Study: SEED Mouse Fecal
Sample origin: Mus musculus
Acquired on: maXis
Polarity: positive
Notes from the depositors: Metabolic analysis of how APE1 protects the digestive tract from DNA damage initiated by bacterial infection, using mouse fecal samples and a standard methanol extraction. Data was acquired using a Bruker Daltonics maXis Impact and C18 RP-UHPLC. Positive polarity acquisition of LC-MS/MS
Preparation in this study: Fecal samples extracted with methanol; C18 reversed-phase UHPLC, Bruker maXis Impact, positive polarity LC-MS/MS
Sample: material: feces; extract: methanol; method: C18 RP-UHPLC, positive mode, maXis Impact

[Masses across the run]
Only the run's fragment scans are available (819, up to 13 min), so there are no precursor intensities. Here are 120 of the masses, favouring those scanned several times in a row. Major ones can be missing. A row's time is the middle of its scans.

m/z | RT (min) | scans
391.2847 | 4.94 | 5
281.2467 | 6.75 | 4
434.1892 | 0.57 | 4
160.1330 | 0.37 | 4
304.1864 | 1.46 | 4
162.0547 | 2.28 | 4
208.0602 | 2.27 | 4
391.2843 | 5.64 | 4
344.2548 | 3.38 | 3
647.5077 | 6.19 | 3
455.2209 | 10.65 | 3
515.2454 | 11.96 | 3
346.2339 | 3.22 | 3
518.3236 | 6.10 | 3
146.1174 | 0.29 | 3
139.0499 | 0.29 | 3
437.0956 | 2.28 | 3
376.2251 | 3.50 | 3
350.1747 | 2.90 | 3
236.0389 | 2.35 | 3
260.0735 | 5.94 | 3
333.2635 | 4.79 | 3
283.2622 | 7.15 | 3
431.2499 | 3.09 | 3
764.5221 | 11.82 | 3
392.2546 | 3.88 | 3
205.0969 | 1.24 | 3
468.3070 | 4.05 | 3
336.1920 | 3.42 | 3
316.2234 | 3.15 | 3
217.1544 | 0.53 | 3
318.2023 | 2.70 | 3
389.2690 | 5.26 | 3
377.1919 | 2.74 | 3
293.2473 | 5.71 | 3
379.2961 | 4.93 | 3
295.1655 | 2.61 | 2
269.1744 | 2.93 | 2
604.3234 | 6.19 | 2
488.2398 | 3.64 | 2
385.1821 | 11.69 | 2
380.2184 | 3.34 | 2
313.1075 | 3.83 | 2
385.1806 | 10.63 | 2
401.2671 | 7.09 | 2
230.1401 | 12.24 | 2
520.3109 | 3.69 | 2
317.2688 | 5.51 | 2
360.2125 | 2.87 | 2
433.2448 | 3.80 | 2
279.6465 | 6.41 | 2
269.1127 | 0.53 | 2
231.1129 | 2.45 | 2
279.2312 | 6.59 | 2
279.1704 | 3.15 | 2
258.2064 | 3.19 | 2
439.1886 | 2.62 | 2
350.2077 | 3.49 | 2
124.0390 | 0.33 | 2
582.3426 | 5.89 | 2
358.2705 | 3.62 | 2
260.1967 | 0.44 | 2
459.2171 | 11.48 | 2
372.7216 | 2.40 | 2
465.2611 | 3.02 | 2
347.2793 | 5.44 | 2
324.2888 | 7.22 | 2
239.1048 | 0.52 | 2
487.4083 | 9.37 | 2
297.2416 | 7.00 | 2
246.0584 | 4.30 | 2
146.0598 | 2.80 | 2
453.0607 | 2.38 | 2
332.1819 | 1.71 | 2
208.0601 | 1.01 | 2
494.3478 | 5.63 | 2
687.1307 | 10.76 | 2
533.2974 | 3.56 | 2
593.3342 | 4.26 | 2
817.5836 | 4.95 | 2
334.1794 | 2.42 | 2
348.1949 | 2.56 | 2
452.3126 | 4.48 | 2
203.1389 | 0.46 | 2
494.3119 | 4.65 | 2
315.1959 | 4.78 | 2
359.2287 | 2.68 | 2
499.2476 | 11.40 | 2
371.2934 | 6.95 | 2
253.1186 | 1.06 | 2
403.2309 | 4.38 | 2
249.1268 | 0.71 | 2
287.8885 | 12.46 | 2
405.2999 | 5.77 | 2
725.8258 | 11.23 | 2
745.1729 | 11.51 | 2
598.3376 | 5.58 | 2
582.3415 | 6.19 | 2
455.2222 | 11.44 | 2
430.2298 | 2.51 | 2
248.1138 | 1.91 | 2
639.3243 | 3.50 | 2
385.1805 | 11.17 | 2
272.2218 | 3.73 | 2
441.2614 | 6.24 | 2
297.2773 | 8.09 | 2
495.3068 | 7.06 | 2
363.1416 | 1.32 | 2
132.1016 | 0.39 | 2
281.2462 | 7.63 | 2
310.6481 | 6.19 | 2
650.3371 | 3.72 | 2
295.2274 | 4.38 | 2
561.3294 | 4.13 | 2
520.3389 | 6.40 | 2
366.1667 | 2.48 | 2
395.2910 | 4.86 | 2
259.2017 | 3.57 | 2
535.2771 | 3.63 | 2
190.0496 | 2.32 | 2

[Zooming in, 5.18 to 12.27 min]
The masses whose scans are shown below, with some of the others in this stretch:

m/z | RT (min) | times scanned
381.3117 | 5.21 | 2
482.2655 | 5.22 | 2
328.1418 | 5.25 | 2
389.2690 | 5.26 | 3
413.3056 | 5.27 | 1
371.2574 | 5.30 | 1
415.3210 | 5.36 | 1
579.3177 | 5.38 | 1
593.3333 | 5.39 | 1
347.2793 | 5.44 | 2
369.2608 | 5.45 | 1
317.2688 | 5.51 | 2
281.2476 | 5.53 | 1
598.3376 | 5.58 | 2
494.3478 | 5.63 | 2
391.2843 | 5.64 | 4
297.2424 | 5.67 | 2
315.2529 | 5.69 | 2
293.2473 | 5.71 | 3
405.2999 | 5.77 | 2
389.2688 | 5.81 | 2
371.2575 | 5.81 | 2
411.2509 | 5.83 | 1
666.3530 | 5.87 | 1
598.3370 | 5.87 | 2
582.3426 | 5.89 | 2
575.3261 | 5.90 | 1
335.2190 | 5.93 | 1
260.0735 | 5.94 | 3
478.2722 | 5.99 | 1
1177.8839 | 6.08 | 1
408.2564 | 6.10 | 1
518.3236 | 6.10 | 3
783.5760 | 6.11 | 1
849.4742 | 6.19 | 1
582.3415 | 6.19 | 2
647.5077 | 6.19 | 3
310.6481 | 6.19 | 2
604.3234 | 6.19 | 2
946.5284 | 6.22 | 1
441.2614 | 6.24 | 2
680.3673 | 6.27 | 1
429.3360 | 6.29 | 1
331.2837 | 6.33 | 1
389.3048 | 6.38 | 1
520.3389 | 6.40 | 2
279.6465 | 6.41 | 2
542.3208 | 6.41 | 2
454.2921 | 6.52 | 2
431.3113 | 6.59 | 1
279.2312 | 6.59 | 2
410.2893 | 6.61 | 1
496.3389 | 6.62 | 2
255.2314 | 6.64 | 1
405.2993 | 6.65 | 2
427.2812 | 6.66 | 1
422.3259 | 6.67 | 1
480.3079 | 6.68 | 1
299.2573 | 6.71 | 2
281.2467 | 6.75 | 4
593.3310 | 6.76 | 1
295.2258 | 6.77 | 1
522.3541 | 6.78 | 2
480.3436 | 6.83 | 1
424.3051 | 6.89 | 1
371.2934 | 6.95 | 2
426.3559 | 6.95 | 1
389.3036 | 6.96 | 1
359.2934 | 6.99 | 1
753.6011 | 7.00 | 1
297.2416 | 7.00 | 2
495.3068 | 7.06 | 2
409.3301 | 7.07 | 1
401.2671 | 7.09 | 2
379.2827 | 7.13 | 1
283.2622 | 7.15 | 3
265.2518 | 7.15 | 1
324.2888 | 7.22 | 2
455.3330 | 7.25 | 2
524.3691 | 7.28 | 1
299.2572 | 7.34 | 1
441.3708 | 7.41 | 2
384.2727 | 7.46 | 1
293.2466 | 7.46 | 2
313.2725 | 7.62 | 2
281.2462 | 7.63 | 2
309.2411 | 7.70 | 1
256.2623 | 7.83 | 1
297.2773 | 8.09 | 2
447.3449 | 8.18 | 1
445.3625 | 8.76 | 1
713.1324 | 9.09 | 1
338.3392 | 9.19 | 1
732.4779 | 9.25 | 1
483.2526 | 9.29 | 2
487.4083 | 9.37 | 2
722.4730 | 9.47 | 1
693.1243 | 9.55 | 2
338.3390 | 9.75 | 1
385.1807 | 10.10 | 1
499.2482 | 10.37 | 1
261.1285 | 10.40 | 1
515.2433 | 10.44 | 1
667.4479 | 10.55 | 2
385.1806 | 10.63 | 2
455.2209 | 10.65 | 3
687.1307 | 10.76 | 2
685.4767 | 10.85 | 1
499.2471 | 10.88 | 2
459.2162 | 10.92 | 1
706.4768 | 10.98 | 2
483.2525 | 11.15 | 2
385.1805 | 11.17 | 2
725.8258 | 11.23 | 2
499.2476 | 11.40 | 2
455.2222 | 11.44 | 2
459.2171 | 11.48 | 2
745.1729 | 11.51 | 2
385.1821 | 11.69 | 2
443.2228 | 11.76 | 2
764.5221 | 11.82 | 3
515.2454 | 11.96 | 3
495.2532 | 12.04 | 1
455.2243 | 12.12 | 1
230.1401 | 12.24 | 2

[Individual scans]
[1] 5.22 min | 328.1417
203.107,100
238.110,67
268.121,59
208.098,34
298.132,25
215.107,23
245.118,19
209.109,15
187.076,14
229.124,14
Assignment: Likely calcium adduct ion: CaC14H26NO5+.

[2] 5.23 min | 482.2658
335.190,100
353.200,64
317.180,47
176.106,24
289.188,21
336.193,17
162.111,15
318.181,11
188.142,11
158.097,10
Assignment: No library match. Formula: undetermined. By mass alone: 158.097 C11H12N+.

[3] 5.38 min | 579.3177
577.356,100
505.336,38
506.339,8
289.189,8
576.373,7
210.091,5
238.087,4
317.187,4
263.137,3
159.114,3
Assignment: Assigned product ions: 289.189 C17H25N2O2+, 210.091 C14H12NO+. Ion formula probably C32H43N4O6+. Much of the strong signal is not assigned to this ion.

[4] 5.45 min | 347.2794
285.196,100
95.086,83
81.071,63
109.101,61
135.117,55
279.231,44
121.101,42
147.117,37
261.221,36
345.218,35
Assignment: Fragments: 279.231 C18H31O2+, 135.117 C10H15+, 121.101 C9H13+, 109.101 C8H13+, 95.086 C7H11+, 81.071 C6H9+. Likely formula C19H38O5 ([M+H]+, ion C19H39O5+). Class: Fatty Acyls.
Possible structures for C19H38O5 [M+H]+ (probability):
- methyl 9,10,18-trihydroxyoctadecanoate, COC(=O)CCCCCCCC(O)C(O)CCCCCCCCO (0.04)
- 9,18-dihydroxy-10-methoxyoctadecanoic acid, COC(CCCCCCCCO)C(O)CCCCCCCC(=O)O (0.04)
- 10,18-dihydroxy-9-methoxyoctadecanoic acid, COC(CCCCCCCC(=O)O)C(O)CCCCCCCCO (0.04)
- something else (0.88)

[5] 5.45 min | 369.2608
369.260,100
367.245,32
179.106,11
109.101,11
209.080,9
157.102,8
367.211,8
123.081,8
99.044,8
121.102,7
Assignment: Comes out with scan 4, and the two masses fit one molecule, C19H38O5, as [M+H]+ there and [M+Na]+ here. From this scan alone: Ion formula probably C21H37O5+. A better scan would help confirm this.

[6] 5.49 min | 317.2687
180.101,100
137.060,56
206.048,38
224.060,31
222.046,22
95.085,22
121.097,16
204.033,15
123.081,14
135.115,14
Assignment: Ion formula probably C18H37O4+. A better scan would help confirm this. Much of the strong signal is not assigned to this ion.

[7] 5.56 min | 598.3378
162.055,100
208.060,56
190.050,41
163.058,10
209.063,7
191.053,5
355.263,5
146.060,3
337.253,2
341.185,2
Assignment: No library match. Ranked ion formulas (unconfirmed): C31H52NO8S+ 0.18.

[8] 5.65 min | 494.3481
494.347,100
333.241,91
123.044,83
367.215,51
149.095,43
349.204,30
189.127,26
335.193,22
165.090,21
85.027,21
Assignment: Ion formula probably C28H48NO6+. A better scan would help confirm this.

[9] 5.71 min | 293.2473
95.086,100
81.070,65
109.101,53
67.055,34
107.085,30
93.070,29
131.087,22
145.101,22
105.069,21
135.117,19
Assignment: Tentatively the lipid FA 18:3 methyl ester (C19H32O2, [M+H]+).

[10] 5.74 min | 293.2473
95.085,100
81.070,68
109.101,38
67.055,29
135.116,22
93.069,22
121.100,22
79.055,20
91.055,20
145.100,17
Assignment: Tentatively the lipid FA 18:3 methyl ester (C19H32O2, [M+H]+).

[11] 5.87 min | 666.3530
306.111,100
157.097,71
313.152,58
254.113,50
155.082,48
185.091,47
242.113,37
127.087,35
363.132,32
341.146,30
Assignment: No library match. Formula: undetermined. By mass alone: 127.087 C6H11N2O+.

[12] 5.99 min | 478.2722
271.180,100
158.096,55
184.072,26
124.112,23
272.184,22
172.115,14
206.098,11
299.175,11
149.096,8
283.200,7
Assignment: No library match. Ranked ion formulas (unconfirmed): C25H40N3O4S+ 0.10. By mass alone: 158.096 C11H12N+, 124.112 C8H14N+.

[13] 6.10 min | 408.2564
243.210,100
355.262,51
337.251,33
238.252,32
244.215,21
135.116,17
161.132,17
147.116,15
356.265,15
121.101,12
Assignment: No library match. Formula: undetermined. By mass alone: 161.132 C12H17+, 147.116 C11H15+, 135.116 C10H15+, 121.101 C9H13+.

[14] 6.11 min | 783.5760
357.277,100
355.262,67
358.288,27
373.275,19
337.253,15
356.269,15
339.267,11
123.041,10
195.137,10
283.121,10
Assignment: Assigned ions: 373.275 C24H37O3+, 357.277 C24H37O2+, 355.262 C24H35O2+, 339.267 C24H35O+, 337.253 C24H33O+, 195.137 C12H19O2+. Ion formula probably C48H79O8+.

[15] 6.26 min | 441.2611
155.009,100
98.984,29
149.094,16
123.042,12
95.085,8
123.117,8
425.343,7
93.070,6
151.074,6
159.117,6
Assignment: Fragments: 155.009 C3H8O5P+, 151.074 C9H11O2+, 123.117 C9H15+, 98.984 H4O4P+, 95.085 C7H11+, 93.070 C7H9+. Likely formula C20H41O8P ([M+H]+, ion C20H42O8P+).

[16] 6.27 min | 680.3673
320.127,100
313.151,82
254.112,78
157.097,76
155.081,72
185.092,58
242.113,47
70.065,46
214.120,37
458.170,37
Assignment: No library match. Formula: undetermined. By mass alone: 70.065 C4H8N+. Commonly read as 70.065 (proline immonium), though other structures fit.

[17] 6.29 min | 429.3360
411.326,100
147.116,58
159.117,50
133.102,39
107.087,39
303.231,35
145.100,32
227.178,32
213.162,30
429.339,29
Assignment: Fragment formulas: 411.326 C28H43O2+, 159.117 C12H15+, 147.116 C11H15+. [M+H-2H2O]+ of C28H48O5; a weak lead is CC(CCCC(C)C1CCC2C3C(O)CC4CC(O)CCC4(C)C3CC(O)C12C)CC(=O)O or something close to it. Class: Steroids and steroid derivatives.

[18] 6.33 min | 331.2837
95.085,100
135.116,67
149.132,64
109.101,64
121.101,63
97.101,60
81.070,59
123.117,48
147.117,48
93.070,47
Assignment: Peaks explained: 135.116 C10H15+, 95.085 C7H11+. Likely formula C19H38O4 ([M+H]+, ion C19H39O4+). Class: Fatty Acyls.
Possible structures for C19H38O4 [M+H]+ (probability):
- methyl 10,18-dihydroxyoctadecanoate, COC(=O)CCCCCCCCC(O)CCCCCCCCO (0.12)
- methyl 9,18-dihydroxyoctadecanoate, COC(=O)CCCCCCCC(O)CCCCCCCCCO (0.12)
- COC(=O)CCCCCCCCCCC(O)CCCCCCO (in silico) (0.07)
- something else (0.69)

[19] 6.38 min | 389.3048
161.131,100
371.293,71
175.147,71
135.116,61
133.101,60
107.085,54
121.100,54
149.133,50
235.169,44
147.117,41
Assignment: Fragment formulas: 371.293 C25H39O2+, 175.147 C13H19+, 161.131 C12H17+, 135.116 C10H15+, 133.101 C10H13+, 107.085 C8H11+. The ion is C25H41O3+. Class: Steroids and steroid derivatives.

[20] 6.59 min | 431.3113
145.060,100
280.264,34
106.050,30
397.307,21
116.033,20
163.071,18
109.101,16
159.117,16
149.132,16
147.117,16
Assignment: Assigned ions: 280.264 C18H34NO+, 145.060 C5H9N2O3+, 116.033 C4H6NO3+, 106.050 C3H8NO3+. Likely formula C22H42N2O6 ([M+H]+, ion C22H43N2O6+). Class: Carboxylic acids and derivatives.

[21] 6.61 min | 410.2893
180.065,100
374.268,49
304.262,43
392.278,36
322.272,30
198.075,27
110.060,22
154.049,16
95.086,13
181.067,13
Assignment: Fragment formulas: 374.268 C23H36NO3+, 180.065 C9H10NO3+. The ion is C23H40NO5+.

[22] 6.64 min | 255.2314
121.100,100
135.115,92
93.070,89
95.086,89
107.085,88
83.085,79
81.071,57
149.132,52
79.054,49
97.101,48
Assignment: Fragment formulas: 121.100 C9H13+, 93.070 C7H9+. The ion is C16H31O2+. Class: Fatty Acyls.

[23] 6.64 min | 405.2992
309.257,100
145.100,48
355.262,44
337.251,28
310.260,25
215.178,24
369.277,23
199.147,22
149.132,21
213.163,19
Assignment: Fragments: 355.262 C24H35O2+, 309.257 C23H33+, 145.100 C11H13+. methyl (3alpha)-3-hydroxy-12-oxocholan-24-oate, C25H40O4, [M+H]+, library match (level 2). SMILES COC(=O)CCC(C)C1CCC2C3CCC4CC(O)CCC4(C)C3CC(=O)C12C. Compound class: Steroids and steroid derivatives.

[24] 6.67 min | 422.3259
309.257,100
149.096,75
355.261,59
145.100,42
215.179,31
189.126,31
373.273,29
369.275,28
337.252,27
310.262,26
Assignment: Elutes with scan 23, and together they fit one molecule, C25H40O4, as [M+H]+ there and [M+NH4]+ here. Peaks explained: 355.261 C24H35O2+, 309.257 C23H33+, 149.096 C10H13O+, 145.100 C11H13+. Likely methyl (3alpha)-3-hydroxy-12-oxocholan-24-oate, COC(=O)CCC(C)C1CCC2C3CCC4CC(O)CCC4(C)C3CC(=O)C12C or a close isomer (C25H40O4, [M+NH4]+). Class: Steroids and steroid derivatives.
Possible structures for C25H40O4 [M+NH4]+ (probability):
- methyl (3alpha)-3-hydroxy-12-oxocholan-24-oate, COC(=O)CCC(C)C1CCC2C3CCC4CC(O)CCC4(C)C3CC(=O)C12C (0.26)
- COC1CCC2(C)C(CCC3C2CC(=O)C2(C)C(C(C)CCC(=O)O)CCC32)C1 (0.16)
- COC(=O)CCC(C)C1CCC2C3CCC4CCCCC4(C)C3C(O)C(=O)C12C (0.04)
- something else (0.54)

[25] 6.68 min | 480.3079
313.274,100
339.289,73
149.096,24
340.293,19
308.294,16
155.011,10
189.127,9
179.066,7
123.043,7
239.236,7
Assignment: Fragment formulas: 339.289 C21H39O3+, 313.274 C19H37O3+, 149.096 C10H13O+. LPE 18:1, C23H46NO7P, [M+H]+; lysophosphatidylethanolamine by its class-specific fragments.

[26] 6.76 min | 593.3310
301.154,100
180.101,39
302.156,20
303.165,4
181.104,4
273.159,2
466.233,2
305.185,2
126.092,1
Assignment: Peaks explained: 303.165 C12H23N4O5+, 301.154 C17H21N2O3+, 180.101 C10H14NO2+. The ion is C33H45N4O6+. Class: Tetrapyrroles and derivatives.

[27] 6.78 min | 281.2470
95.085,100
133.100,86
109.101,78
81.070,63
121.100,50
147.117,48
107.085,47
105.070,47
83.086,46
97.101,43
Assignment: Peaks explained: 133.100 C10H13+, 109.101 C8H13+, 95.085 C7H11+, 81.070 C6H9+. C18H32O2, seen as [M+H]+: FA 18:2. (fatty acid)

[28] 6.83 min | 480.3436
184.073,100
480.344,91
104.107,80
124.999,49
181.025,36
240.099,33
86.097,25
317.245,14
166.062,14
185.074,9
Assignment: Peaks explained: 184.073 C5H15NO4P+, 104.107 C5H14NO+. Likely formula C24H50NO6P ([M+H]+, ion C24H51NO6P+). Class: Glycerophospholipids.

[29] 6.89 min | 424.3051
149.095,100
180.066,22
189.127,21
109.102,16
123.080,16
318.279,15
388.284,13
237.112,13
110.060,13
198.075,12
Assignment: Fragments: 318.279 C21H36NO+, 189.127 C13H17O+, 180.066 C9H10NO3+, 149.095 C10H13O+, 123.080 C8H11O+, 109.102 C8H13+. Likely formula C24H41NO5 ([M+H]+, ion C24H42NO5+).

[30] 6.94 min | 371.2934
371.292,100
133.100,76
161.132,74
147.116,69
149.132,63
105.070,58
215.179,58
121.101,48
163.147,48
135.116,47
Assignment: Assigned product ions: 161.132 C12H17+, 133.100 C10H13+. The ion is C25H39O2+. Class: Steroids and steroid derivatives.

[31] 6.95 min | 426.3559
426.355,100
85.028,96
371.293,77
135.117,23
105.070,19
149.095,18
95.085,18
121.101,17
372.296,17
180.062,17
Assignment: The ion is C25H48NO4+. Class: Fatty Acyls. A better scan would help confirm this.

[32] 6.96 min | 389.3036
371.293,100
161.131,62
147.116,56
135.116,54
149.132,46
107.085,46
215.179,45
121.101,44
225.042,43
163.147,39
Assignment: Fragments: 371.293 C25H39O2+, 215.179 C16H23+, 149.132 C11H17+, 147.116 C11H15+, 135.116 C10H15+, 107.085 C8H11+. The ion is C25H41O3+. Class: Steroids and steroid derivatives.
Possible structures for C25H42O4 [M+H-H2O]+ (probability):
- Methyl Deoxycholate, COC(=O)CCC(C)C1CCC2C3CCC4CC(O)CCC4(C)C3CC(O)C12C (0.23)
- COC1CCC2(C)C(CCC3C2CC(O)C2(C)C(C(C)CCC(=O)O)CCC32)C1 (0.03)
- something else (0.74)

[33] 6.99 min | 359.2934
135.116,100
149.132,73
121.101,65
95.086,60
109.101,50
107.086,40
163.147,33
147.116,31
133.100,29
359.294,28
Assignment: Assigned ions: 149.132 C11H17+, 135.116 C10H15+, 121.101 C9H13+. The ion is C24H39O2+. Class: Steroids and steroid derivatives.

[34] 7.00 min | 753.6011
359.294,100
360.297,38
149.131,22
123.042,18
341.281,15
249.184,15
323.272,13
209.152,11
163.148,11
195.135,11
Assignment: Assigned product ions: 359.294 C24H39O2+, 341.281 C24H37O+, 323.272 C24H35+, 249.184 C16H25O2+, 209.152 C13H21O2+, 163.148 C12H19+. The ion is C48H81O6+. Class: Steroids and steroid derivatives.

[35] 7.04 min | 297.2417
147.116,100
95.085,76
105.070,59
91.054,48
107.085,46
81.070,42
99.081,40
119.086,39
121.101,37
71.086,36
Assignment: Peaks explained: 147.116 C11H15+, 107.085 C8H11+, 105.070 C8H9+, 95.085 C7H11+, 91.054 C7H7+, 81.070 C6H9+. Likely formula C18H32O3 ([M+H]+, ion C18H33O3+).

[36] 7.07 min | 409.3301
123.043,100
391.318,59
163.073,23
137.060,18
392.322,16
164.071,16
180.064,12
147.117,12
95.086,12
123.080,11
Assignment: Assigned product ions: 391.318 C25H43O3+, 123.043 C7H7O2+. Ion formula probably C25H45O4+.

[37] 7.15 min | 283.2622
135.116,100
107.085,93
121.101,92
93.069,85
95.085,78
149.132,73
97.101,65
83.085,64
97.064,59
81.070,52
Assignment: Fragments: 149.132 C11H17+, 135.116 C10H15+, 121.101 C9H13+, 107.085 C8H11+, 95.085 C7H11+, 93.069 C7H9+. The ion is C18H35O2+. Class: Fatty Acyls.

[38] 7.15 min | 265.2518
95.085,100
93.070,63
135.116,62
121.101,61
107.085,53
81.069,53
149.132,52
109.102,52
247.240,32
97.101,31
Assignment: The ion is C18H33O+.

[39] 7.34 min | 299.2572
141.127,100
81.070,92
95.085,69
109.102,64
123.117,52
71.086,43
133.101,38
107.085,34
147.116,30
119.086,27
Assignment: Fragments: 141.127 C9H17O+, 123.117 C9H15+, 109.102 C8H13+, 95.085 C7H11+, 81.070 C6H9+, 71.086 C5H11+. Likely formula C18H34O3 ([M+H]+, ion C18H35O3+). Class: Fatty Acyls.
Possible structures for C18H34O3 [M+H]+ (probability):
- 10-Oxooctadecanoic acid, CCCCCCCCC(=O)CCCCCCCCC(=O)O (0.51)
- something else (0.49)

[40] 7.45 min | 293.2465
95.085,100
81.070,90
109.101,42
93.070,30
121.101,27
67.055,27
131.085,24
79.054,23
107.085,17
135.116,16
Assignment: Assigned product ions: 109.101 C8H13+, 95.085 C7H11+, 81.070 C6H9+. Likely formula C19H32O2 ([M+H]+, ion C19H33O2+). Class: Fatty Acyls.

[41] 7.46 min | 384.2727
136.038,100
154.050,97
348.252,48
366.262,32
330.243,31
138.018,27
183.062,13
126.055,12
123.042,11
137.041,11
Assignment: Assigned product ions: 348.252 C21H34NO3+, 154.050 C7H8NO3+, 136.038 C7H6NO2+. Likely formula C21H37NO5 ([M+H]+, ion C21H38NO5+).

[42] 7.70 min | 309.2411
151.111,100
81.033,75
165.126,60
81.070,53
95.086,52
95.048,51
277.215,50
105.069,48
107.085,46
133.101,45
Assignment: Fragments: 277.215 C18H29O2+, 151.111 C10H15O+, 105.069 C8H9+, 95.086 C7H11+, 81.070 C6H9+, 81.033 C5H5O+. Likely the lipid FA 18:3;O methyl ester (C19H32O3, [M+H]+).

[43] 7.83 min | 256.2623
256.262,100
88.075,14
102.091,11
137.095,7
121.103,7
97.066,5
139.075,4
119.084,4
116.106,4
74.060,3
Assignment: Likely formula C16H33NO ([M+H]+, ion C16H34NO+). Class: Fatty Acyls.
Possible structures for C16H33NO [M+H]+ (probability):
- Palmitamide, CCCCCCCCCCCCCCCC(N)=O (0.34)
- something else (0.66)

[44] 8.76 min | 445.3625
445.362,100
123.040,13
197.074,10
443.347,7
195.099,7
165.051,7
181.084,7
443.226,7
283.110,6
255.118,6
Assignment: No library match. Formula: undetermined.

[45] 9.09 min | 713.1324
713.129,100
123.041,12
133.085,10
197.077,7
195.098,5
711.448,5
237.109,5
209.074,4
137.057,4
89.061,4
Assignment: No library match. Formula: undetermined. By mass alone: 89.061 C4H9O2+. Commonly read as 89.061 (polyethylene glycol unit), though other structures fit.

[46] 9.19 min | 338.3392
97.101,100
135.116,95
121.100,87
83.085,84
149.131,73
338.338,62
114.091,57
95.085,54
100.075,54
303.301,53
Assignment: Assigned product ions: 135.116 C10H15+, 121.100 C9H13+, 97.101 C7H13+. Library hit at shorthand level: FA 22:1 amide | C22H43NO | [M+H]+. (fatty acid amide)

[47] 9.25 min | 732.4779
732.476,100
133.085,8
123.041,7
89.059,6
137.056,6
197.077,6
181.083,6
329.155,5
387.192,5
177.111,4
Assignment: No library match. Formula: undetermined. By mass alone: 89.059 C4H9O2+. Commonly read as 89.059 (polyethylene glycol unit), though other structures fit.

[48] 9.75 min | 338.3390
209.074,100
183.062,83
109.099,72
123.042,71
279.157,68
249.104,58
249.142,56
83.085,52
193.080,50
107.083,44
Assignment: Ion formula probably C22H44NO+. This spectrum alone may not be enough to confirm it. Much of the strong signal is not assigned to this ion.

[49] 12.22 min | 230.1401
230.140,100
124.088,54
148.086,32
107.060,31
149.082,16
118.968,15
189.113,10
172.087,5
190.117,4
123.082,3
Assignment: Assigned product ions: 149.082 C7H9N4+, 148.086 C8H10N3+, 124.088 C6H10N3+, 107.060 C6H7N2+. The ion is C12H16N5+. Class: Diazines.

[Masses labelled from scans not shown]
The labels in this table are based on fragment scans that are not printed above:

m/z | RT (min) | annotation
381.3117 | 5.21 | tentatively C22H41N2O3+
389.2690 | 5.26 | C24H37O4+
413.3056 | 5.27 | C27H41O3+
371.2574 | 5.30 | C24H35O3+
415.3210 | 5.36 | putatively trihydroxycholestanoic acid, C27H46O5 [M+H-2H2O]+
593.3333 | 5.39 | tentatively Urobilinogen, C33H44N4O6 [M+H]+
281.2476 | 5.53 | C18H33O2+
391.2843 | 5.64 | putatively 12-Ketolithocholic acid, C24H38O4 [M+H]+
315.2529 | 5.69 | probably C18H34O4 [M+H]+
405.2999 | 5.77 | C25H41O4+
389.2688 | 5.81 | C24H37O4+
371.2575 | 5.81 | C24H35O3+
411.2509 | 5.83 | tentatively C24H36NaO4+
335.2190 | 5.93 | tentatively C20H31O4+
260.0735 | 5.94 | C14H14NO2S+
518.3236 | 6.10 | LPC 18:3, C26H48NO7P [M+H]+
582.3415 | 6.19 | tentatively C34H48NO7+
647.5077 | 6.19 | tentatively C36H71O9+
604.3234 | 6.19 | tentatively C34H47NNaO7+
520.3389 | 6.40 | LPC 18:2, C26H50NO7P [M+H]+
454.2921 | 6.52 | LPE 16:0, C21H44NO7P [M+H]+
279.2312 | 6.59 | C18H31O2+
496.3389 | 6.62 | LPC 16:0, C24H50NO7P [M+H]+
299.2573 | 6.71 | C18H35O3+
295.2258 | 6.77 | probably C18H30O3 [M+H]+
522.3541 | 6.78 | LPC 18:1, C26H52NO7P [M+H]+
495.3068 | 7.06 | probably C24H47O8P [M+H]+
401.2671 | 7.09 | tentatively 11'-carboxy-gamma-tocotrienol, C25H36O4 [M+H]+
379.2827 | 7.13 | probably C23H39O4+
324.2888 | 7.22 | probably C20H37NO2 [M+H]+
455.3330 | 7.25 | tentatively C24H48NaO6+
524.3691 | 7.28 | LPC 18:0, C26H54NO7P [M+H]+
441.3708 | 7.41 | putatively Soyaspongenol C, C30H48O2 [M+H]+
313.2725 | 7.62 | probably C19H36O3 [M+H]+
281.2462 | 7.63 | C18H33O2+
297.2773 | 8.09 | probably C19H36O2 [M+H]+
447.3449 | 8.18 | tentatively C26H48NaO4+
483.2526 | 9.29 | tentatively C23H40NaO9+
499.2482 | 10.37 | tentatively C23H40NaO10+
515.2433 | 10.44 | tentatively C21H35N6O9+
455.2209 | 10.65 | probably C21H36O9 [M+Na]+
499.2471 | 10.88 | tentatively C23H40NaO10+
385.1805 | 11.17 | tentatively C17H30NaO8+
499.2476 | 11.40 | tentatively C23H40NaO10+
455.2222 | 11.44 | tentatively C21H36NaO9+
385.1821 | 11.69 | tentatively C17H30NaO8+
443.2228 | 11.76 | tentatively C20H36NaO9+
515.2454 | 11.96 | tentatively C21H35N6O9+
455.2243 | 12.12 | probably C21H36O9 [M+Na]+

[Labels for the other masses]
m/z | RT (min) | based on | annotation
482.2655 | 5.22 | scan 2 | unlabelled
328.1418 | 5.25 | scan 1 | probably a calcium adduct ion
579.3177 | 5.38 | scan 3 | tentatively C32H43N4O6+ (the spectrum may be mixed)
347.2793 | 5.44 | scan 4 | probably C19H38O5 [M+H]+
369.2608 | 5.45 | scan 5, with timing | tentatively C21H37O5+, though it may just be [M+Na]+ of the molecule that gives 347.2793 (C19H38O5)
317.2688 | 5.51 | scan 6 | tentatively C18H37O4+ (the spectrum may be mixed)
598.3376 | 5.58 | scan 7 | unlabelled
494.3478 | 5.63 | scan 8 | tentatively C28H48NO6+
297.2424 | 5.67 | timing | probably [M+H-H2O]+ of the molecule that gives 315.2529 (C18H34O4)
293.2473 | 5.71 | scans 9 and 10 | tentatively FA 18:3 methyl ester, C19H32O2 [M+H]+
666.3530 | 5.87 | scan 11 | unlabelled
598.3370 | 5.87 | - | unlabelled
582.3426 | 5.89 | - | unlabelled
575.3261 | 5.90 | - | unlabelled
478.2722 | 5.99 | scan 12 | unlabelled
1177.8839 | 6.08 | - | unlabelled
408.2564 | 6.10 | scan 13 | unlabelled
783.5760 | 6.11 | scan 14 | tentatively C48H79O8+
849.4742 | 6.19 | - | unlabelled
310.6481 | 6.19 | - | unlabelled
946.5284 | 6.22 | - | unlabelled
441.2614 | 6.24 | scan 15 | probably C20H41O8P [M+H]+
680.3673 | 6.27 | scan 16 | unlabelled
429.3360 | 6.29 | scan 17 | tentatively CC(CCCC(C)C1CCC2C3C(O)CC4CC(O)CCC4(C)C3CC(O)C12C)CC(=O)O or an isomer, C28H48O5 [M+H-2H2O]+
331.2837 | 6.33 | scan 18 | probably C19H38O4 [M+H]+
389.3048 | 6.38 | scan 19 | C25H41O3+
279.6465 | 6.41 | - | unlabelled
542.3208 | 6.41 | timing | probably [M+Na]+ of the molecule that gives 520.3389 (LPC 18:2)
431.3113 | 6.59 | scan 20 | probably C22H42N2O6 [M+H]+
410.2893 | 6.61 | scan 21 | C23H40NO5+
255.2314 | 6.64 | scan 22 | C16H31O2+
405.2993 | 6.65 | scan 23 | putatively methyl (3alpha)-3-hydroxy-12-oxocholan-24-oate, C25H40O4 [M+H]+
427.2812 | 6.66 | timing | probably [M+Na]+ of the molecule that gives 405.2993 (C25H40O4)
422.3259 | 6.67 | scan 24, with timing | probably [M+NH4]+ of the molecule that gives 405.2993 (C25H40O4)
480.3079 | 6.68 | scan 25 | LPE 18:1, C23H46NO7P [M+H]+
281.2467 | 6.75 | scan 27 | putatively FA 18:2, C18H32O2 [M+H]+
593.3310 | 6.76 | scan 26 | C33H45N4O6+
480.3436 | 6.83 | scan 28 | probably C24H50NO6P [M+H]+
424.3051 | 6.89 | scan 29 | probably C24H41NO5 [M+H]+
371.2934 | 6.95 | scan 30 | C25H39O2+
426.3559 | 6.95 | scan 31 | probably C25H48NO4+
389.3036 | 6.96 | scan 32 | C25H41O3+
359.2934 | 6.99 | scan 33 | C24H39O2+
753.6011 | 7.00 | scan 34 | C48H81O6+
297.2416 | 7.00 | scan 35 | probably C18H32O3 [M+H]+
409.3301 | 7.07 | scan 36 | tentatively C25H45O4+
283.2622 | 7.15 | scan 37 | C18H35O2+
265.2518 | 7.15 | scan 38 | C18H33O+
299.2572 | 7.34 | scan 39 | probably C18H34O3 [M+H]+
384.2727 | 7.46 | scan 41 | probably C21H37NO5 [M+H]+
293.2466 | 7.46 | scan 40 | probably C19H32O2 [M+H]+
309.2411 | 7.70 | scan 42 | likely FA 18:3;O methyl ester, C19H32O3 [M+H]+
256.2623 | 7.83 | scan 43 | probably C16H33NO [M+H]+
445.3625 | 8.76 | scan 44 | unlabelled
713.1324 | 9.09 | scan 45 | unlabelled
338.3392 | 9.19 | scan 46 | putatively FA 22:1 amide, C22H43NO [M+H]+, usually a lab contaminant
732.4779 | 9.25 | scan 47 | unlabelled
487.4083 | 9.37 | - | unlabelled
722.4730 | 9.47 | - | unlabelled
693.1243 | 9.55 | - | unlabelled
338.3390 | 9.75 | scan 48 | tentatively C22H44NO+ (the spectrum may be mixed)
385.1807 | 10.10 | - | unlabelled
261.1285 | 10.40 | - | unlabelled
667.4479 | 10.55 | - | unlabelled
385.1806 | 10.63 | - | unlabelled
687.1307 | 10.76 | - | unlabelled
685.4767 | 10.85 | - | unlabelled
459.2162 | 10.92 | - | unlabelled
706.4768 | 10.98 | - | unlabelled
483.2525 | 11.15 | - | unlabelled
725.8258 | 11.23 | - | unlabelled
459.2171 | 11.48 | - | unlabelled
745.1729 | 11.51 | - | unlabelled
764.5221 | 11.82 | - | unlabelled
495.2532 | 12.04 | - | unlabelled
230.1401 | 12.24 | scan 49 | C12H16N5+

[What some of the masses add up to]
- At 5.69 min, 2 masses probably come from one molecule, C18H34O4: 315.2529 [M+H]+ and 297.2424 [M+H-H2O]+.
- At 6.40 min, 2 masses probably come from one molecule, LPC 18:2 (C26H50NO7P): 520.3389 [M+H]+ and 542.3208 [M+Na]+.
- At 6.65 min, 3 masses probably come from one molecule, putatively methyl (3alpha)-3-hydroxy-12-oxocholan-24-oate (C25H40O4): 405.2993 [M+H]+, 427.2812 [M+Na]+ and 422.3259 [M+NH4]+.